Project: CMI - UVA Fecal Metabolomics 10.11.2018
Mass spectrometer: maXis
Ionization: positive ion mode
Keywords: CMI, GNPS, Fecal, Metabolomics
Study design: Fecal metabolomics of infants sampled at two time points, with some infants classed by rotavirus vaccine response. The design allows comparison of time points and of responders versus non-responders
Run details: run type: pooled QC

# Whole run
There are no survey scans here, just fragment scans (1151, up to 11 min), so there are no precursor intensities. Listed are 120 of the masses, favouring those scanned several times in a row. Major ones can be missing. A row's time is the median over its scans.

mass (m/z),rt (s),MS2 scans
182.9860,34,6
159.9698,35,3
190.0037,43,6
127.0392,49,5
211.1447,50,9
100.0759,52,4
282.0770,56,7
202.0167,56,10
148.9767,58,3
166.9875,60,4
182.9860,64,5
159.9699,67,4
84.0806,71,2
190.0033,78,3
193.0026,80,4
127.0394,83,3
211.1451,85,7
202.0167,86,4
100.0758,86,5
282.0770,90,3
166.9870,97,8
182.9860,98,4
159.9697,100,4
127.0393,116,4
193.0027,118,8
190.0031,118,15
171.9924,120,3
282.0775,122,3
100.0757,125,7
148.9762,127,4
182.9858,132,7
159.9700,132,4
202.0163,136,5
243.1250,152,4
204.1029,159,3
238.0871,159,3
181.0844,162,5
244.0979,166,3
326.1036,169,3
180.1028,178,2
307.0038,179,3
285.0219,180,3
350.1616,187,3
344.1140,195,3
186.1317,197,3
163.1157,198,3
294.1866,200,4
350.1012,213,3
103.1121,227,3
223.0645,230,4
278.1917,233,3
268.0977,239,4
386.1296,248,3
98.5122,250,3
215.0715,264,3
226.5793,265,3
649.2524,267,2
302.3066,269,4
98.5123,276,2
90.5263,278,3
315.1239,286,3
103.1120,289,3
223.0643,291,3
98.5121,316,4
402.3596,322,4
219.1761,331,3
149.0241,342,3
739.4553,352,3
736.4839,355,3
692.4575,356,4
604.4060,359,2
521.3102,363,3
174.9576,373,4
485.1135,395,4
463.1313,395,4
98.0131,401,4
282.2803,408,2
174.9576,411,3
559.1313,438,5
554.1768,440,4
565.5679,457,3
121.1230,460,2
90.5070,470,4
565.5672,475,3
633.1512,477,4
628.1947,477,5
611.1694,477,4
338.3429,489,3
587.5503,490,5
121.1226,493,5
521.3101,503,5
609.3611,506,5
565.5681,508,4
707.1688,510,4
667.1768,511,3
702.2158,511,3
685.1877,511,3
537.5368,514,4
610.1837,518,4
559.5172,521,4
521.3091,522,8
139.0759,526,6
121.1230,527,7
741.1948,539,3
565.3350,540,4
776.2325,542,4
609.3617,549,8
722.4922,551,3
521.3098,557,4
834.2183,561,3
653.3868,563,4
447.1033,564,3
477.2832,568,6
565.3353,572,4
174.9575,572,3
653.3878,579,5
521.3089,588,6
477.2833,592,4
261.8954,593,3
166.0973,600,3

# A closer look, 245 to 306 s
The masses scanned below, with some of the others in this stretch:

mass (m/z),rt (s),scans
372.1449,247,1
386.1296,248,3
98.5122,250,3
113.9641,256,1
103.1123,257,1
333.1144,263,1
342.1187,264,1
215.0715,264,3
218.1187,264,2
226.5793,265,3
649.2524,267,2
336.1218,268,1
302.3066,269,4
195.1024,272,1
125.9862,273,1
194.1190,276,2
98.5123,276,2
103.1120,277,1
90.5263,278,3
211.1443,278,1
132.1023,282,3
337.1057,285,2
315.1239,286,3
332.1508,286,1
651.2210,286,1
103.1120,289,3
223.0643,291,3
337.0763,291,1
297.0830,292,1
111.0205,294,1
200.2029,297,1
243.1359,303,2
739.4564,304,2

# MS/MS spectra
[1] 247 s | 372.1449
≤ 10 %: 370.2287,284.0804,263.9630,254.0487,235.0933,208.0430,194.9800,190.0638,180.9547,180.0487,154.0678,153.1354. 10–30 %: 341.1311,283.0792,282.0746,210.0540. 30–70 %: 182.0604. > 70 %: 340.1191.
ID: Tentative composition C20H22NO6+. (p = 0.59).
Peaks: 340.1191 C19H18NO5+; 282.0746 C16H12NO4+; 210.0540 C13H8NO2+; 182.0604 C12H8NO+

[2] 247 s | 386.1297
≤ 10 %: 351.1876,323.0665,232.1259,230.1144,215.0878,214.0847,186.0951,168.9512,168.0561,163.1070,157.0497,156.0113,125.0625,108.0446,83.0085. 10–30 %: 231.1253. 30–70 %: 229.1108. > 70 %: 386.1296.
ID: C18H20N5O3S+; most likely C18H19N5O3S as [M+H]+. No structure assigned. (p = 0.80).
Peaks: 386.1296 precursor; 231.1253 C12H15N4O+; 215.0878 C14H15S+; 214.0847 C11H10N4O+•; 157.0497 C5H7N3O3+•; 156.0113 C6H6NO2S+; 108.0446 C6H6NO+

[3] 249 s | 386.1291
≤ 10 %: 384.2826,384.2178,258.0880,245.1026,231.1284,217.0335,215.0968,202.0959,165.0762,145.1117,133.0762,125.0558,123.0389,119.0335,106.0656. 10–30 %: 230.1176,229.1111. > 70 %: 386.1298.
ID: C18H20N5O3S+; most likely C18H19N5O3S as [M+H]+. No structure assigned.

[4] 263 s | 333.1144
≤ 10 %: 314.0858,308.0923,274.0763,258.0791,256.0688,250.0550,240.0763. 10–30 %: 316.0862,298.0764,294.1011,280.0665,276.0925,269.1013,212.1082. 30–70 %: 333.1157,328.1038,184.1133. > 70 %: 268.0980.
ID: Reads as metal adduct ion. (p = 0.62)

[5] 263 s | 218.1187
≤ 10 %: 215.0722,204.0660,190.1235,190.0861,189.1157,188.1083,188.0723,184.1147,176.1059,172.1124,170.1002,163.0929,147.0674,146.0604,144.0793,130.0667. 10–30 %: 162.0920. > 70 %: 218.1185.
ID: C13H16NO2+; most likely C13H15NO2 as [M+H]+. No structure assigned. (p = 0.97).
Possible structures for C13H15NO2 [M+H]+ (probability): 0.49 O=Cc1cc2c3c(c1O)CCCN3CCC2; 0.05 O=CC1CCN2CCCc3c(O)ccc1c32; 0.03 O=CC1(O)CCN2CCCc3cccc1c32; 0.43 other
Peaks: 218.1185 precursor; 190.1235 C12H16NO+; 190.0861 C11H12NO2+; 189.1157 C12H15NO+•; 188.1083 C12H14NO+; 188.0723 C11H10NO2+; 176.1059 C11H14NO+; 172.1124 C12H14N+; 162.0920 C10H12NO+; 147.0674 C9H9NO+•; 146.0604 C9H8NO+

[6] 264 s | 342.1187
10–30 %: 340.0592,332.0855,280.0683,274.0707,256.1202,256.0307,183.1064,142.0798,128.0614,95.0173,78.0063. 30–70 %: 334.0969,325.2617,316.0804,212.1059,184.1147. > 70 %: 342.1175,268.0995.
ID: Formula: undetermined. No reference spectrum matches.

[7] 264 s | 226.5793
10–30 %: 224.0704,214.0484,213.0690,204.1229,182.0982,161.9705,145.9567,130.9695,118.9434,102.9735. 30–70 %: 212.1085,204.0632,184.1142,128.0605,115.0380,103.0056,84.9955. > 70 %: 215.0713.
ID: Formula: undetermined. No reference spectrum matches.

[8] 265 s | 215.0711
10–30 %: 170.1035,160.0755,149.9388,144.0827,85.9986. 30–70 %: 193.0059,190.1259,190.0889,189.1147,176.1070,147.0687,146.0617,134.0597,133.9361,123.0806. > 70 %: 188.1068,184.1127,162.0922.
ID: Formula: undetermined. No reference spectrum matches.

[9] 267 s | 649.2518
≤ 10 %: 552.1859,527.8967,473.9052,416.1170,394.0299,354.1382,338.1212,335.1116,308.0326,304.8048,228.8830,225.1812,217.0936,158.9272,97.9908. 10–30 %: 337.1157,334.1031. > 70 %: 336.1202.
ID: Tentative composition C36H38N2NaO8+. This scan alone may not settle the call. (p = 0.90).
Peaks: 337.1157 C17H18N2NaO4+; 336.1202 C18H19NNaO4+

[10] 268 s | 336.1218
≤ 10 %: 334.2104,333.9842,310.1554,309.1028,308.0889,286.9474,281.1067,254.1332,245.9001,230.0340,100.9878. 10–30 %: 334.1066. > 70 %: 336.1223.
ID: Tentative formulas, best first: C18H19NNaO4+ 0.14. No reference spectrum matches.

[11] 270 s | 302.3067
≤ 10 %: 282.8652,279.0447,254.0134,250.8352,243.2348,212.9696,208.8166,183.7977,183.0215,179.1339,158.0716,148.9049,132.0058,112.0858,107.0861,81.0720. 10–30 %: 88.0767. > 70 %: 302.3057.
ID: Tentative composition C18H40NO2+.

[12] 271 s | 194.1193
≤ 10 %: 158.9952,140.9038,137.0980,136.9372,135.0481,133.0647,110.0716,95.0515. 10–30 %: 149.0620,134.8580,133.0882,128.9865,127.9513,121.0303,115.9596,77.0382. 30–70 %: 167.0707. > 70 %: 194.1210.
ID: Precursor loses C2H7N to 149.0620. Formula: undetermined. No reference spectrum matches.

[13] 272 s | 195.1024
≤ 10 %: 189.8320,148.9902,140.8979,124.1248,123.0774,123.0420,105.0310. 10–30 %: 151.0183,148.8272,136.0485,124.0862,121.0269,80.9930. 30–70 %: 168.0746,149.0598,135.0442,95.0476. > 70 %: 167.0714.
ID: C11H15O3+; most likely C11H14O3 as [M+H]+. No structure assigned. (p = 0.82).
Possible structures for C11H14O3 [M+H]+ (probability): 0.13 Ethyl 4-ethoxybenzoate, CCOC(=O)c1ccc(OCC)cc1; 0.06 Butyl paraben, CCCCOC(=O)c1ccc(O)cc1; 0.03 ethyl 3-ethoxybenzoate, CCOC(=O)c1cccc(OCC)c1; 0.78 other
Peaks: 167.0714 C9H11O3+; 149.0598 C9H9O2+; 135.0442 C8H7O2+

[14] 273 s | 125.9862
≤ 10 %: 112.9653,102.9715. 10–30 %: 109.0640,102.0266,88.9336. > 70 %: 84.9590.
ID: Reads as inorganic or metal-containing ion. (p = 0.80)

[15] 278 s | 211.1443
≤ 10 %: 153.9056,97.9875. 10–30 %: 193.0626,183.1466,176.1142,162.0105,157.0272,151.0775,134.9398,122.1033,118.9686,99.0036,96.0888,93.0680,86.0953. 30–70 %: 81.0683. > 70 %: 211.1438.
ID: Tentative composition C11H19N2O2+. Much of the strong signal is not assigned to this ion.

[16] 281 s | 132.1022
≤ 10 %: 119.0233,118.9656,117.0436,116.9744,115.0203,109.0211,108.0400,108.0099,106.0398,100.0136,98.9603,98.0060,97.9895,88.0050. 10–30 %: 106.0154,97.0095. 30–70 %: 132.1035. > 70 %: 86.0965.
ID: C6H14NO2+; most likely C6H13NO2 as [M+H]+. No structure assigned. (p = 0.87). Class: Carboxylic acids and derivatives. This scan alone may not settle the call.
Possible structures for C6H13NO2 [M+H]+ (probability): 0.07 Isoleucine, CCC(C)C(N)C(=O)O; 0.05 Leucine, CC(C)CC(N)C(=O)O; 0.04 2-(propylamino)propanoic acid, CCCNC(C)C(=O)O; 0.84 other
Peaks: 132.1035 precursor; 86.0965 C5H12N+

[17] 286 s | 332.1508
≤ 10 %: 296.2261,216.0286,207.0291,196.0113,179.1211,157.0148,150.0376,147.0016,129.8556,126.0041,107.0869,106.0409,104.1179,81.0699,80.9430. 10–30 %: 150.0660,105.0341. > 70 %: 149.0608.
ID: Best structure, with high confidence: Diethylene glycol dibenzoate, O=C(OCCOCCOC(=O)c1ccccc1)c1ccccc1 (C18H18O5, [M+NH4]+). (p = 0.94). Class: Benzene and substituted derivatives.
Possible structures for C18H18O5 [M+NH4]+ (probability): 0.94 Diethylene glycol dibenzoate, O=C(OCCOCCOC(=O)c1ccccc1)c1ccccc1; 0.06 other
Peaks: 149.0608 C9H9O2+ (piece *CCOC(=O)c1ccccc1); 105.0341 C7H5O+ benzoyl

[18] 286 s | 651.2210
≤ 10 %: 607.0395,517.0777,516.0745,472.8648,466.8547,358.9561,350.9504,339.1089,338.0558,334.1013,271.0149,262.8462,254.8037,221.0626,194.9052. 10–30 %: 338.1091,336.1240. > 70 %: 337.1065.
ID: Appears at about the same time as scan 17, and the two masses fit one molecule, C18H18O5, as [M+NH4]+ there and [2M+Na]+ here. The ion is then C36H36NaO10+.
Peaks: 221.0626 C6H14NaO7+

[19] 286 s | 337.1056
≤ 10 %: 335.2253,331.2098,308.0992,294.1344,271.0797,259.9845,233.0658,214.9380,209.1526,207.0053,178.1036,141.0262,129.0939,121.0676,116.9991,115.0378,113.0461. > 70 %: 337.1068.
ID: Comes out with scan 17, and together they fit one molecule, C18H18O5, as [M+NH4]+ there and [M+Na]+ here. That would make the ion C18H18NaO5+.

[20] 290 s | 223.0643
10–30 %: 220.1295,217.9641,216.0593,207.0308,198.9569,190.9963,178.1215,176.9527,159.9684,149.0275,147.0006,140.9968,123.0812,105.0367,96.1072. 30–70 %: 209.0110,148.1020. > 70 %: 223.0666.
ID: Tentative composition C9H19S3+. This scan alone may not settle the call. Much of the strong signal is not assigned to this ion.

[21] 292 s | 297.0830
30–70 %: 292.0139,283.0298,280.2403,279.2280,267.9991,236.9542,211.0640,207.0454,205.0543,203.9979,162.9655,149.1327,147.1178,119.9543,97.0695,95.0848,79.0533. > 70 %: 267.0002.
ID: Formula: undetermined. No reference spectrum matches.

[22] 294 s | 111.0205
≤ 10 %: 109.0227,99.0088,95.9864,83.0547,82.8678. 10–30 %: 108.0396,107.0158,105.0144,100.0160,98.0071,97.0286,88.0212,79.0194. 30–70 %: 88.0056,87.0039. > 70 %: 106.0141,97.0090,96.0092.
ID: Formula: undetermined. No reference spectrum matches.

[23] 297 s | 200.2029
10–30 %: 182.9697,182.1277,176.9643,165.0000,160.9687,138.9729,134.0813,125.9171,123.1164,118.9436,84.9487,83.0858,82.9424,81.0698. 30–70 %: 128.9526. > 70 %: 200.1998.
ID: Formula: undetermined. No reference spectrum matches.

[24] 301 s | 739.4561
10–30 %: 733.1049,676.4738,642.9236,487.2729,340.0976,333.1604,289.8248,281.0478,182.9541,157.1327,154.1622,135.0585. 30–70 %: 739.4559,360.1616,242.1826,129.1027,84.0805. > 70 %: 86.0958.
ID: Formula: undetermined. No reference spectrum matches.

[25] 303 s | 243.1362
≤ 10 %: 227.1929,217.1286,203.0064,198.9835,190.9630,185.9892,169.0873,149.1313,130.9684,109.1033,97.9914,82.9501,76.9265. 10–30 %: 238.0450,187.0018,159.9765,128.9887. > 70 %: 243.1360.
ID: Tentative composition C14H20NaO2+. This ion alone may not settle the call.

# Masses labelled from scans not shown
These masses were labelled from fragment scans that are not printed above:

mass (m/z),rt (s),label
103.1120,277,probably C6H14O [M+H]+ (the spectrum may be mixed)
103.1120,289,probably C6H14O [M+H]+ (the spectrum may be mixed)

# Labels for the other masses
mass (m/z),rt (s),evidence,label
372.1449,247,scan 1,tentatively C20H22NO6+
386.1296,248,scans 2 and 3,probably C18H19N5O3S [M+H]+
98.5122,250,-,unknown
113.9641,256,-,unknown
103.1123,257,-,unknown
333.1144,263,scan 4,probably a metal adduct ion
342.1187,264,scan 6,unknown
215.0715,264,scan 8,unknown
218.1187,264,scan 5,probably C13H15NO2 [M+H]+
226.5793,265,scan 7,unknown
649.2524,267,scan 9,tentatively C36H38N2NaO8+
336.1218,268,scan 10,unknown
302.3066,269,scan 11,tentatively C18H40NO2+
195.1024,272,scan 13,probably C11H14O3 [M+H]+
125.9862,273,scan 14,probably an inorganic or metal-containing ion
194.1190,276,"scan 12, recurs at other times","unknown (perhaps background, or a peak's tail)"
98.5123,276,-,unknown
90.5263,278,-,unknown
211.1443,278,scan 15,tentatively C11H19N2O2+ (the spectrum may be mixed)
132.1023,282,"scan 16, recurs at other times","probably C6H13NO2 [M+H]+ (perhaps background, or a peak's tail)"
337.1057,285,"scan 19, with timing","probably [M+Na]+ of the molecule that gives 332.1508 (Diethylene glycol dibenzoate), usually a lab contaminant"
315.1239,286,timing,"probably [M+H]+ of the molecule that gives 332.1508 (Diethylene glycol dibenzoate), usually a lab contaminant"
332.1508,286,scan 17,"Diethylene glycol dibenzoate, C18H18O5 [M+NH4]+, usually a lab contaminant"
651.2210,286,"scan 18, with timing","probably [2M+Na]+ of the molecule that gives 332.1508 (Diethylene glycol dibenzoate), usually a lab contaminant"
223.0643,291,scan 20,tentatively C9H19S3+ (the spectrum may be mixed)
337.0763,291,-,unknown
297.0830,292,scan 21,unknown
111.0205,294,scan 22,unknown
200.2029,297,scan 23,unknown
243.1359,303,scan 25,tentatively C14H20NaO2+
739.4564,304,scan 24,unknown

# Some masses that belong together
- At 286 s, 4 masses probably come from one molecule, Diethylene glycol dibenzoate (C18H18O5), usually a lab contaminant: 332.1508 [M+NH4]+, 315.1239 [M+H]+, 337.1057 [M+Na]+ and 651.2210 [2M+Na]+.